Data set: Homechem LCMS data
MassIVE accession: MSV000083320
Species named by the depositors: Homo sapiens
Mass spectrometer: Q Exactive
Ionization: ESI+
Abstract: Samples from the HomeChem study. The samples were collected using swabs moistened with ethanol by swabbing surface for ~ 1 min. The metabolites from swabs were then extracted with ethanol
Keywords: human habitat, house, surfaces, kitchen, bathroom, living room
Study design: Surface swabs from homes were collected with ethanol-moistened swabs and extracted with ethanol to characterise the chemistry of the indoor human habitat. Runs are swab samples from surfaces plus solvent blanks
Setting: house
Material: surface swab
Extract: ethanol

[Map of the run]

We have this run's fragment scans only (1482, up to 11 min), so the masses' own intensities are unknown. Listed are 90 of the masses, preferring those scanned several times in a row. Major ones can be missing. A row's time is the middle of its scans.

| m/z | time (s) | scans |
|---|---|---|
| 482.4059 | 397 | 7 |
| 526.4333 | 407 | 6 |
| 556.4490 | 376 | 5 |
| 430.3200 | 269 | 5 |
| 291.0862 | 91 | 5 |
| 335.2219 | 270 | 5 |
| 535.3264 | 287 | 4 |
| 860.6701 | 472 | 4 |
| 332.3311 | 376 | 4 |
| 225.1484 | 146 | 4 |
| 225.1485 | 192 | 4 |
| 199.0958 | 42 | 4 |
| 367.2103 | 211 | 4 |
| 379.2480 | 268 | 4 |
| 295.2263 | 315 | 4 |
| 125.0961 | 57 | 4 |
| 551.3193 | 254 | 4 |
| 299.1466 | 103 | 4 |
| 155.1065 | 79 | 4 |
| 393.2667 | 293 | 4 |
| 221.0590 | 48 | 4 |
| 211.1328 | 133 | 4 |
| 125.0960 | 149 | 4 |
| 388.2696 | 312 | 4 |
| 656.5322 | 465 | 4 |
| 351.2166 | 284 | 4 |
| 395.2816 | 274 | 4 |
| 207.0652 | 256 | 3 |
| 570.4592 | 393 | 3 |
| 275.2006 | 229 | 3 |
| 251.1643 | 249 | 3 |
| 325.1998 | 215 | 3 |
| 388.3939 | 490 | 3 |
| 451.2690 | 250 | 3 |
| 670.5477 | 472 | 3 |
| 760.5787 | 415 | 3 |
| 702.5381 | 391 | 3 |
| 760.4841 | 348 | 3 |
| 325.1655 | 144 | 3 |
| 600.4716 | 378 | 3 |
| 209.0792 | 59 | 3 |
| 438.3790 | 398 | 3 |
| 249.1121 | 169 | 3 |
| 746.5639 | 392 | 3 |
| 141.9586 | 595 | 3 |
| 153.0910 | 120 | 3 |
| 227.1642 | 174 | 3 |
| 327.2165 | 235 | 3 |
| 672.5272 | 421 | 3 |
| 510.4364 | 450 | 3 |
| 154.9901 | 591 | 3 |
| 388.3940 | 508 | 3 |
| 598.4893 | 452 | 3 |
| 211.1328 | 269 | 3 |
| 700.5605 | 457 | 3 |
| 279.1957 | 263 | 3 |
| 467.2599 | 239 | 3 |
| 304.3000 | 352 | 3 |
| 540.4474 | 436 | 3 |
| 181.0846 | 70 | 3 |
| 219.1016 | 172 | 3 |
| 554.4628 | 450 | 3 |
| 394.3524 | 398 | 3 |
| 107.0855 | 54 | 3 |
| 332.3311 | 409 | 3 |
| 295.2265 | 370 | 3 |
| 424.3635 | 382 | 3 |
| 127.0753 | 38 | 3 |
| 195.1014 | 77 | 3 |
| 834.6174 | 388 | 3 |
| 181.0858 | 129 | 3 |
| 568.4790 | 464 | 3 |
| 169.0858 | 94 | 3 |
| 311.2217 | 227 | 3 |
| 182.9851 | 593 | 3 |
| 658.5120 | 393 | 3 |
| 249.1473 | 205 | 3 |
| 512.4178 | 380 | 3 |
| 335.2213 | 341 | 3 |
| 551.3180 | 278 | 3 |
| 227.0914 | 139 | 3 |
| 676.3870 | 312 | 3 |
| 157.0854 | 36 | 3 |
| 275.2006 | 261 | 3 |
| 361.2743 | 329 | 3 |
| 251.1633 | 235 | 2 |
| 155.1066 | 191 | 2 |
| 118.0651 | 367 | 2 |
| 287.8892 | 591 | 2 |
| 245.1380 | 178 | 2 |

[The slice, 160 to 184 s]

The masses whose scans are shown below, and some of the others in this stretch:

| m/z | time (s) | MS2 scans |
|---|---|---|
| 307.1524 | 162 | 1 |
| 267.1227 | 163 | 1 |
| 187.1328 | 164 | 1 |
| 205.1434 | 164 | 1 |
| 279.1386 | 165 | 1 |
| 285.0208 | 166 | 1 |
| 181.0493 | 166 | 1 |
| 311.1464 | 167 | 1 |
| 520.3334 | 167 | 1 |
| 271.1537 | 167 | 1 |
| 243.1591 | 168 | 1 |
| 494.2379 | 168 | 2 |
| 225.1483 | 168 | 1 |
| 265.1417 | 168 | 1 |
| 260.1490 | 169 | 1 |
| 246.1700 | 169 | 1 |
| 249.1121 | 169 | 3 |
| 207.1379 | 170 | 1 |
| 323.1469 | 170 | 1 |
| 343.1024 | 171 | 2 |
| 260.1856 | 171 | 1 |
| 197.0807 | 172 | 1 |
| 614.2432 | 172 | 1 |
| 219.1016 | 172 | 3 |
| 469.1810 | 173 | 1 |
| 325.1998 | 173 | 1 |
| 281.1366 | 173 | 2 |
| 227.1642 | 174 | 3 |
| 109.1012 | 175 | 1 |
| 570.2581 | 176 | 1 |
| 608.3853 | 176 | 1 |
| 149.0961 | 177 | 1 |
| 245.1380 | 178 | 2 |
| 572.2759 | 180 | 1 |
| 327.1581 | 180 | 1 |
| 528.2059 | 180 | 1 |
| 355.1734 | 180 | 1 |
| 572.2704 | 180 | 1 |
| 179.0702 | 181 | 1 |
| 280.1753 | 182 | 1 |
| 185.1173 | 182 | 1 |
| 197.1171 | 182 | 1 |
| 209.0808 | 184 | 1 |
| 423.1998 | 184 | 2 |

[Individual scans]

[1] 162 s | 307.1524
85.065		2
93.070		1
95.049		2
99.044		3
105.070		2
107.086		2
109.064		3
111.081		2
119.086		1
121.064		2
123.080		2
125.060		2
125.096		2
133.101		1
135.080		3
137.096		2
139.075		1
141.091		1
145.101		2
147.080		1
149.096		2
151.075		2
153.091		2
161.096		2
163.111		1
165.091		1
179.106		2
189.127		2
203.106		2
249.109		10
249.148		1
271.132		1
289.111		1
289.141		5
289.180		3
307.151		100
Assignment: C15H24NaO5+; most likely C15H24O5 as [M+Na]+. No structure assigned. This scan alone may not settle the call.
Fragment ions: 85.065 C5H9O+ | 93.070 C7H9+ | 95.049 C6H7O+ | 99.044 C5H7O2+ | 105.070 C8H9+ | 107.086 C8H11+ | 109.064 C7H9O+ | 111.081 C7H11O+ | 119.086 C9H11+ | 121.064 C8H9O+ | 123.080 C8H11O+ | 125.060 C7H9O2+ | 125.096 C8H13O+ | 133.101 C10H13+ | 135.080 C9H11O+ | 137.096 C9H13O+ | 139.075 C8H11O2+ | 141.091 C8H13O2+ | 145.101 C11H13+ | 147.080 C10H11O+ | 149.096 C10H13O+ | 151.075 C9H11O2+ | 153.091 C9H13O2+ | 161.096 C11H13O+ | 163.111 C11H15O+ | 165.091 C10H13O2+ | 179.106 C11H15O2+ | 189.127 C13H17O+ | 203.106 C13H15O2+ | 249.109 C12H18NaO4+ (C3H6O lost) | 249.148 C15H21O3+ | 289.141 C15H22NaO4+ (H2O lost) | 307.151 C15H24NaO5+ precursor
Chance of each structure for C15H24O5 [M+Na]+: Dihydroartemisinin, CC1CCC2C(C)C(O)OC3OC4(C)CCC1C32OO4 (0.28) | none of these (0.72)

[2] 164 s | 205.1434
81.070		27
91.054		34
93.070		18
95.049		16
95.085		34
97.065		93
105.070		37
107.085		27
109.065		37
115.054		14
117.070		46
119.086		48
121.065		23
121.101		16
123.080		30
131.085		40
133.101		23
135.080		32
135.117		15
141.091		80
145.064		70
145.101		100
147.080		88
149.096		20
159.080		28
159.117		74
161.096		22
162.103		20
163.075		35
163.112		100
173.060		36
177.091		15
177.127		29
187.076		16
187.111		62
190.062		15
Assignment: C10H21O4+; most likely C10H20O4 as [M+H]+. No structure assigned.

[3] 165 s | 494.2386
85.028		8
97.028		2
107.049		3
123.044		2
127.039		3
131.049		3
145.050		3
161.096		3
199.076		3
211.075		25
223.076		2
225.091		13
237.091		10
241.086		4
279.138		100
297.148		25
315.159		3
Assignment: C25H36NO9+; most likely C25H32O9 as [M+NH4]+. No structure assigned. Much of the strong signal is not assigned to this ion.

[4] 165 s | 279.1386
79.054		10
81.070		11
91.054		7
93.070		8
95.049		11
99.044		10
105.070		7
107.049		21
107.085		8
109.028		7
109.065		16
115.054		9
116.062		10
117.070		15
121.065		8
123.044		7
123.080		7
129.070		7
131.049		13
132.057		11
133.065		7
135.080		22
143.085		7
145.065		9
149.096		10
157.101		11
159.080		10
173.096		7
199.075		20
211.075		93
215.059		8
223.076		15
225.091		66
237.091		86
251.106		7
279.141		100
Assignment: Neutral losses: C3H6 to 237.091, C4H8 to 223.076, C5H8 to 211.075. Tentative formulas, best first: C19H19O2+, score 0.76. If C19H19O2+: fragments: 251.106 C17H15O2+, 237.091 C16H13O2+, 225.091 C15H13O2+, 223.076 C15H11O2+, 211.075 C14H11O2+, 199.075 C13H11O2+, 173.096 C12H13O+, 159.080 C11H11O+, 157.101 C12H13+, 149.096 C10H13O+, 145.065 C10H9O+, 143.085 C11H11+, 135.080 C9H11O+, 133.065 C9H9O+, 131.049 C9H7O+, 129.070 C10H9+, 123.080 C8H11O+, 123.044 C7H7O2+, 121.065 C8H9O+, 117.070 C9H9+, 115.054 C9H7+, 109.065 C7H9O+, 109.028 C6H5O2+, 107.085 C8H11+, 107.049 C7H7O+, 105.070 C8H9+, 99.044 C5H7O2+, 95.049 C6H7O+, 93.070 C7H9+, 91.054 C7H7+, 81.070 C6H9+, 79.054 C6H7+.

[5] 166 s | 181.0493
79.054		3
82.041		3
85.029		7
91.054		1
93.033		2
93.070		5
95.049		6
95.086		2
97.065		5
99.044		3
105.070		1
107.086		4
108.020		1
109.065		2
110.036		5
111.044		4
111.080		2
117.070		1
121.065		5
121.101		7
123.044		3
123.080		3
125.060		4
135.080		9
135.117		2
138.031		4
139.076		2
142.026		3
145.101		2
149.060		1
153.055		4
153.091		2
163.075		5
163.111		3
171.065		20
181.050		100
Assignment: The ion is C9H9O4+.
Fragment ions: 79.054 C6H7+ | 85.029 C4H5O2+ (C5H4O2 lost) | 91.054 C7H7+ (C2H2O4 lost) | 93.033 C6H5O+ (C3H4O3 lost) | 93.070 C7H9+ (C2O4 lost) | 95.049 C6H7O+ (C3H2O3 lost) | 97.065 C6H9O+ (C3O3 lost) | 99.044 C5H7O2+ (C4H2O2 lost) | 109.065 C7H9O+ (C2O3 lost) | 110.036 C6H6O2+• | 111.044 C6H7O2+ (C3H2O2 lost) | 123.044 C7H7O2+ (C2H2O2 lost) | 125.060 C7H9O2+ (C2O2 lost) | 138.031 C7H6O3+• | 142.026 C6H6O4+• | 153.055 C8H9O3+ (CO lost) | 181.050 C9H9O4+ precursor

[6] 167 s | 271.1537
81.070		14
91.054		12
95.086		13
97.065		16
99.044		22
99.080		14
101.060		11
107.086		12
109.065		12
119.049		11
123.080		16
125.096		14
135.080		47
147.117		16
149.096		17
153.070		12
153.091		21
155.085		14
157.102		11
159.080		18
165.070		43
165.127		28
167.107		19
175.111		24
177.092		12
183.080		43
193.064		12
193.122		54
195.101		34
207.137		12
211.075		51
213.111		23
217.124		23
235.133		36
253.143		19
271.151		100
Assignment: Neutral losses: H2O to 253.143, 2 H2O to 235.133, CH2O2 + H2O to 207.137, C6H10O4 to 125.096. By mass alone: 167.107 C10H15O2+, 165.127 C11H17O+, 157.102 C12H13+, 149.096 C10H13O+, 147.117 C11H15+, 135.080 C9H11O+, 125.096 C8H13O+, 123.080 C8H11O+, 109.065 C7H9O+, 107.086 C8H11+, 101.060 C5H9O2+, 99.080 C6H11O+, 99.044 C5H7O2+, 97.065 C6H9O+, 95.086 C7H11+, 91.054 C7H7+, 81.070 C6H9+. Often a marker: 91.054 (benzyl or tropylium); isomers are possible.

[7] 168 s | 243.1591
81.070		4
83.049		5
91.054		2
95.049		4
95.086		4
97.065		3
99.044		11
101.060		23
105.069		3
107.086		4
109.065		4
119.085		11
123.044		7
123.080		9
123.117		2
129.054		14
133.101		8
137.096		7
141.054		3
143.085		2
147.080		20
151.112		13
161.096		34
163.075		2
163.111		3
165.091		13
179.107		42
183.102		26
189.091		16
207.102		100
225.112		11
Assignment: C13H23O4+; most likely C13H22O4 as [M+H]+. No structure assigned.
Fragment ions: 83.049 C5H7O+ | 99.044 C5H7O2+ | 101.060 C5H9O2+ | 119.085 C9H11+ | 123.044 C7H7O2+ | 123.080 C8H11O+ | 129.054 C6H9O3+ | 133.101 C10H13+ | 137.096 C9H13O+ | 147.080 C10H11O+ | 151.112 C10H15O+ (C3H8O3 lost) | 161.096 C11H13O+ | 165.091 C10H13O2+ | 179.107 C11H15O2+ | 183.102 C10H15O3+ (C3H8O lost)

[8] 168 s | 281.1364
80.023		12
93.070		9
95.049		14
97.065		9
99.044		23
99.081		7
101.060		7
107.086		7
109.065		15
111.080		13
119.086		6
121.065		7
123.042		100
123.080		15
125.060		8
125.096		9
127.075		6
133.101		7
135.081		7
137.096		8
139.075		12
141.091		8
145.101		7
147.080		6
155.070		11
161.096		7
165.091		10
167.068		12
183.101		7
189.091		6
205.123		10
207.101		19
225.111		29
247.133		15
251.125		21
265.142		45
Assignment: C13H22NaO5+; most likely C13H22O5 as [M+Na]+. No structure assigned. This scan alone may not settle the call.
Fragment ions: 93.070 C7H9+ | 95.049 C6H7O+ | 97.065 C6H9O+ | 99.044 C5H7O2+ | 99.081 C6H11O+ | 101.060 C5H9O2+ | 107.086 C8H11+ | 109.065 C7H9O+ | 111.080 C7H11O+ | 119.086 C9H11+ | 121.065 C8H9O+ | 123.042 C5H8NaO2+ | 123.080 C8H11O+ | 125.060 C7H9O2+ | 125.096 C8H13O+ | 127.075 C7H11O2+ | 133.101 C10H13+ | 135.081 C9H11O+ | 137.096 C9H13O+ | 139.075 C8H11O2+ | 141.091 C8H13O2+ | 145.101 C11H13+ | 147.080 C10H11O+ | 155.070 C8H11O3+ | 161.096 C11H13O+ | 165.091 C10H13O2+ | 167.068 C7H12NaO3+ | 183.101 C10H15O3+ (C3H7NaO2 lost) | 189.091 C12H13O2+ | 205.123 C13H17O2+ | 207.101 C12H15O3+ | 251.125 C12H20NaO4+ (CH2O lost)

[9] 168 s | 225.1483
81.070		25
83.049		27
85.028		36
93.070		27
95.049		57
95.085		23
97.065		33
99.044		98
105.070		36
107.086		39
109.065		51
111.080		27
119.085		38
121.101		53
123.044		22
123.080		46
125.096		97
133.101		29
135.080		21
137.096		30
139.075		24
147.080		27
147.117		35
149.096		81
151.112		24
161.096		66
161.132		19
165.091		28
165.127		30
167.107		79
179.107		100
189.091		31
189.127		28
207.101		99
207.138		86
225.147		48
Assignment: C13H21O3+; most likely C13H20O3 as [M+H]+. No structure assigned.
Fragment ions: 81.070 C6H9+ | 83.049 C5H7O+ | 85.028 C4H5O2+ | 93.070 C7H9+ | 95.049 C6H7O+ | 95.085 C7H11+ | 97.065 C6H9O+ | 99.044 C5H7O2+ | 105.070 C8H9+ | 107.086 C8H11+ | 109.065 C7H9O+ | 111.080 C7H11O+ | 119.085 C9H11+ | 121.101 C9H13+ | 123.044 C7H7O2+ | 123.080 C8H11O+ | 125.096 C8H13O+ | 133.101 C10H13+ (C3H8O3 lost) | 135.080 C9H11O+ (C4H10O2 lost) | 137.096 C9H13O+ (C4H8O2 lost) | 139.075 C8H11O2+ (C5H10O lost) | 147.080 C10H11O+ | 147.117 C11H15+ (C2H6O3 lost) | 149.096 C10H13O+ (C3H8O2 lost) | 151.112 C10H15O+ (C3H6O2 lost) | 161.096 C11H13O+ | 161.132 C12H17+ (CH2O2 + H2O lost) | 165.091 C10H13O2+ (C3H8O lost) | 165.127 C11H17O+ (C2H4O2 lost) | 167.107 C10H15O2+ (C3H6O lost) | 179.107 C11H15O2+ (C2H6O lost) | 189.127 C13H17O+ (2 H2O lost) | 207.138 C13H19O2+ (H2O lost) | 225.147 C13H21O3+ precursor

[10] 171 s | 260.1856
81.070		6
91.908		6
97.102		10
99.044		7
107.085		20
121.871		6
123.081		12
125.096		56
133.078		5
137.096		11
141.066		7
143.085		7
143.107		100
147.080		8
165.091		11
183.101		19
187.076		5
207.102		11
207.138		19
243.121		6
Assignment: C13H26NO4+; most likely C13H22O4 as [M+NH4]+. No structure assigned.
Fragment ions: 81.070 C6H9+ | 97.102 C7H13+ | 99.044 C5H7O2+ | 107.085 C8H11+ | 123.081 C8H11O+ | 125.096 C8H13O+ | 137.096 C9H13O+ | 143.085 C11H11+ | 143.107 C8H15O2+ | 147.080 C10H11O+ | 165.091 C10H13O2+ | 183.101 C10H15O3+ | 207.138 C13H19O2+ (2 H2O + NH3 lost)

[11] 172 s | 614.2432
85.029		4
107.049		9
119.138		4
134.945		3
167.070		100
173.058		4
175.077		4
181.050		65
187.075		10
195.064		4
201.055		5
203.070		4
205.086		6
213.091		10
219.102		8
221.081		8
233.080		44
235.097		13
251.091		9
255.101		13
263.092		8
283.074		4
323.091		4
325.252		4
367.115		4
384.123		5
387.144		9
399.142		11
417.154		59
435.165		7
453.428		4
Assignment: [M+NH4]+ of C28H36O14; a weak lead is COc1cc(C(=O)C2COC(c3cc(OC)c(OC4OC(CO)C(O)C(O)C4O)c(OC)c3)C2CO)cc(OC)c1O or something close to it. Likely class: Lignan glycosides.
Fragment ions: 107.049 C7H7O+ | 167.070 C9H11O3+ | 181.050 C9H9O4+ | 187.075 C12H11O2+ | 201.055 C12H9O3+ | 203.070 C12H11O3+ | 205.086 C12H13O3+ | 213.091 C14H13O2+ | 219.102 C13H15O3+ | 221.081 C12H13O4+ | 233.080 C13H13O4+ | 235.097 C13H15O4+ | 251.091 C13H15O5+ | 255.101 C16H15O3+ | 263.092 C14H15O5+ | 387.144 C21H23O7+ | 417.154 C22H25O8+ | 435.165 C22H27O9+

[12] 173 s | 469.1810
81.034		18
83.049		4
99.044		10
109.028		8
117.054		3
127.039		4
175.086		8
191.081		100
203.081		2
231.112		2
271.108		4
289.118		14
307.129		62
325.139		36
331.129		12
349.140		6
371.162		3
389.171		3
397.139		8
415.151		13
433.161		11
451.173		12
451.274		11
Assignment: Tentative composition C21H29N2O10+.
Fragment ions: 81.034 C5H5O+ | 83.049 C5H7O+ | 99.044 C5H7O2+ | 109.028 C6H5O2+ | 175.086 C10H11N2O+ | 191.081 C10H11N2O2+ | 271.108 C15H15N2O3+ | 289.118 C15H17N2O4+ | 307.129 C15H19N2O5+ | 325.139 C15H21N2O6+ | 331.129 C17H19N2O5+ | 349.140 C17H21N2O6+ | 397.139 C21H21N2O6+ | 415.151 C21H23N2O7+ (3 H2O lost) | 433.161 C21H25N2O8+ (2 H2O lost) | 451.173 C21H27N2O9+ (H2O lost)

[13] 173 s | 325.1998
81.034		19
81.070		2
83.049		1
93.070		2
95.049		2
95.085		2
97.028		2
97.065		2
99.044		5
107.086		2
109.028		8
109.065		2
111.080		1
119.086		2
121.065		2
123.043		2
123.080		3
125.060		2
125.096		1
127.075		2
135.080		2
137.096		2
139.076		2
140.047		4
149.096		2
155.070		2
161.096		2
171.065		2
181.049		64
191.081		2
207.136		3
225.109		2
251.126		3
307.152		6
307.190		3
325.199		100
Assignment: Tentative formulas, best first: C18H29O5+, score 0.69. If C18H29O5+: assigned ions: 307.190 C18H27O4+, 181.049 C9H9O4+, 123.080 C8H11O+, 109.028 C6H5O2+, 99.044 C5H7O2+, 81.034 C5H5O+.

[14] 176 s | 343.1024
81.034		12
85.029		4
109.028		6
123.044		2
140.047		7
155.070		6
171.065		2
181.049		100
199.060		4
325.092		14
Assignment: [M+H-H2O]+ of C15H20O10; a weak lead is COc1cc(C(=O)OCC2OC(O)C(O)C(O)C2O)cc(OC)c1O or something close to it. Likely class: Tannins.
Fragment ions: 81.034 C5H5O+ | 85.029 C4H5O2+ | 109.028 C6H5O2+ | 155.070 C8H11O3+ | 181.049 C9H9O4+ | 325.092 C15H17O8+ (H2O lost)

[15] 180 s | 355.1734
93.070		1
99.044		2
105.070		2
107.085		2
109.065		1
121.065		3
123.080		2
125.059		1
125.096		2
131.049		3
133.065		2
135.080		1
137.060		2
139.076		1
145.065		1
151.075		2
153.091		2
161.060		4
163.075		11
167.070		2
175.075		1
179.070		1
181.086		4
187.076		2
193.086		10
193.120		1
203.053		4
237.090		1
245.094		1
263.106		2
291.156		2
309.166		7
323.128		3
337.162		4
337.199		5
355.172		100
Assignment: Neutral losses: H2O to 337.162, CH2O2 + H2O to 291.156, C6H10O5 to 193.120. By mass alone: 153.091 C9H13O2+, 139.076 C8H11O2+, 135.080 C9H11O+, 125.096 C8H13O+, 123.080 C8H11O+, 121.065 C8H9O+, 109.065 C7H9O+, 107.085 C8H11+, 105.070 C8H9+, 99.044 C5H7O2+, 93.070 C7H9+. Tentative formulas, best first: C16H28NaO7+, score 0.13.

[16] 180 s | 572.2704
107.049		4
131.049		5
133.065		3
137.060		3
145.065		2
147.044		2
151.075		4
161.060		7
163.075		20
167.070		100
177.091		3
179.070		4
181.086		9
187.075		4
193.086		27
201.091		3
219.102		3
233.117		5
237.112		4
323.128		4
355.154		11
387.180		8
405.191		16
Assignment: [M+NH4]+ of C27H38O12; a weak lead is Ssioriside, COc1cc(CC(CO)C(COC2OCC(O)C(O)C2O)Cc2cc(OC)c(O)c(OC)c2)cc(OC)c1O or something close to it. Likely class: Lignan glycosides.
Fragment ions: 131.049 C9H7O+ | 151.075 C9H11O2+ | 161.060 C10H9O2+ | 163.075 C10H11O2+ | 167.070 C9H11O3+ | 181.086 C10H13O3+ | 193.086 C11H13O3+ | 233.117 C14H17O3+ | 405.191 C22H29O7+

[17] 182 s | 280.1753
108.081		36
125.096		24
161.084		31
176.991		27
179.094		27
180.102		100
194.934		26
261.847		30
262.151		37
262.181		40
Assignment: The ion is C12H26NO6+. This scan alone may not settle the call.
Fragment ions: 125.096 C8H13O+ | 161.084 C10H11NO+• | 179.094 C10H13NO2+• | 180.102 C10H14NO2+

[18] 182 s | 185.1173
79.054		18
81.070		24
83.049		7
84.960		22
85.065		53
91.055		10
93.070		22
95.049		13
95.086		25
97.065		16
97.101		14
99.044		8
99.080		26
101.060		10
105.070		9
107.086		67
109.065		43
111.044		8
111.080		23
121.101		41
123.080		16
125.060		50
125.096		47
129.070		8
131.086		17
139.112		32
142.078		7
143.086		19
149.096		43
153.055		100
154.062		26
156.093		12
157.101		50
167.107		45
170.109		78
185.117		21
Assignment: C10H17O3+; most likely C10H16O3 as [M+H]+. No structure assigned.
Fragment ions: 79.054 C6H7+ | 81.070 C6H9+ | 83.049 C5H7O+ | 85.065 C5H9O+ | 91.055 C7H7+ | 93.070 C7H9+ (C3H8O3 lost) | 95.049 C6H7O+ (C4H10O2 lost) | 95.086 C7H11+ (C3H6O3 lost) | 97.065 C6H9O+ (C4H8O2 lost) | 97.101 C7H13+ (C3H4O3 lost) | 99.044 C5H7O2+ (C5H10O lost) | 99.080 C6H11O+ (C4H6O2 lost) | 101.060 C5H9O2+ (C5H8O lost) | 105.070 C8H9+ | 107.086 C8H11+ (C2H6O3 lost) | 109.065 C7H9O+ (C3H8O2 lost) | 111.044 C6H7O2+ (C4H10O lost) | 111.080 C7H11O+ (C3H6O2 lost) | 121.101 C9H13+ (CH2O2 + H2O lost) | 123.080 C8H11O+ (C2H6O2 lost) | 125.060 C7H9O2+ (C3H8O lost) | 125.096 C8H13O+ (C2H4O2 lost) | 131.086 C10H11+ (3 H2O lost) | 139.112 C9H15O+ (CH2O2 lost) | 149.096 C10H13O+ (2 H2O lost) | 167.107 C10H15O2+ (H2O lost) | 185.117 C10H17O3+ precursor

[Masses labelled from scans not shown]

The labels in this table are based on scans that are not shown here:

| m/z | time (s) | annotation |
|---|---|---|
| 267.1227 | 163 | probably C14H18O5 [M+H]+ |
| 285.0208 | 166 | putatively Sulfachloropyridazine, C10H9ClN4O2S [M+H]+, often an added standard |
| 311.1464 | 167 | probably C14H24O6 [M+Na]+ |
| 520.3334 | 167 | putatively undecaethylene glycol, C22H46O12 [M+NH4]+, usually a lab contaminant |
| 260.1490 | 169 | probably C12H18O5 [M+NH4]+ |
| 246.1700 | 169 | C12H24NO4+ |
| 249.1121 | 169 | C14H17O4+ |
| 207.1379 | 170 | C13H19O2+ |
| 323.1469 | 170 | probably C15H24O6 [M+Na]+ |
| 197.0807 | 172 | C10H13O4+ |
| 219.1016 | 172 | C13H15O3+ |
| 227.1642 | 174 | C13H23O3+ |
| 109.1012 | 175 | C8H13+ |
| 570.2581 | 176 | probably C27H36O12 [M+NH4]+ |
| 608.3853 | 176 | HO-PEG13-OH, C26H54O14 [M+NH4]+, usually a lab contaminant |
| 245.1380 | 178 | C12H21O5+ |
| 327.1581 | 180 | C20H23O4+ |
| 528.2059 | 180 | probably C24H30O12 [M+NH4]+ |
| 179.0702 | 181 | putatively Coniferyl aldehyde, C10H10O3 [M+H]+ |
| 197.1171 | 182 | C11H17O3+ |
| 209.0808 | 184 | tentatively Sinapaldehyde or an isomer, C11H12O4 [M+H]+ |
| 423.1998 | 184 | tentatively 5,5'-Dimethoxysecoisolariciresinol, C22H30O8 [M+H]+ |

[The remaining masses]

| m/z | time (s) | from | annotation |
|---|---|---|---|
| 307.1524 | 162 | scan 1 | probably C15H24O5 [M+Na]+ |
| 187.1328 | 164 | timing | probably [M+H-H2O]+ of the molecule that gives 205.1434 (C10H20O4) |
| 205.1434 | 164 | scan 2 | probably C10H20O4 [M+H]+ |
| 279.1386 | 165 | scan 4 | unassigned |
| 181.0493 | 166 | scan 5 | C9H9O4+ |
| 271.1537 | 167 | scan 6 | unassigned |
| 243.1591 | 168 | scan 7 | probably C13H22O4 [M+H]+ |
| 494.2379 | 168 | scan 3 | probably C25H32O9 [M+NH4]+ (the spectrum may be mixed) |
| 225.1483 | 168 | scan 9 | probably C13H20O3 [M+H]+ |
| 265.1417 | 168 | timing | probably [M+Na]+ of the molecule that gives 243.1591 (C13H22O4) |
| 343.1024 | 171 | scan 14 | tentatively COc1cc(C(=O)OCC2OC(O)C(O)C(O)C2O)cc(OC)c1O or an isomer, C15H20O10 [M+H-H2O]+ |
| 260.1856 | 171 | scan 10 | probably C13H22O4 [M+NH4]+ |
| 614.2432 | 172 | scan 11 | tentatively COc1cc(C(=O)C2COC(c3cc(OC)c(OC4OC(CO)C(O)C(O)C4O)c(OC)c3)C2CO)cc(OC)c1O or an isomer, C28H36O14 [M+NH4]+ |
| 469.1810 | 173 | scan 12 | tentatively C21H29N2O10+ |
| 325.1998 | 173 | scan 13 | unassigned |
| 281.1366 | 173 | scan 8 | probably C13H22O5 [M+Na]+ |
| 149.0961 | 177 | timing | probably [M+H-2H2O]+ of the molecule that gives 185.1173 (C10H16O3) |
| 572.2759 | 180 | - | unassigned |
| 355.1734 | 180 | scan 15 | unassigned |
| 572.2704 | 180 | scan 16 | tentatively Ssioriside or an isomer, C27H38O12 [M+NH4]+ |
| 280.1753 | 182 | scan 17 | probably C12H26NO6+ |
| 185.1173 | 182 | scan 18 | probably C10H16O3 [M+H]+ |

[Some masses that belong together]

- At 164 s, 2 masses probably come from one molecule, C10H20O4: 205.1434 [M+H]+ and 187.1328 [M+H-H2O]+.
- At 168 s, 2 masses probably come from one molecule, C13H22O4: 243.1591 [M+H]+ and 265.1417 [M+Na]+.
- At 182 s, 2 masses probably come from one molecule, C10H16O3: 185.1173 [M+H]+ and 149.0961 [M+H-2H2O]+.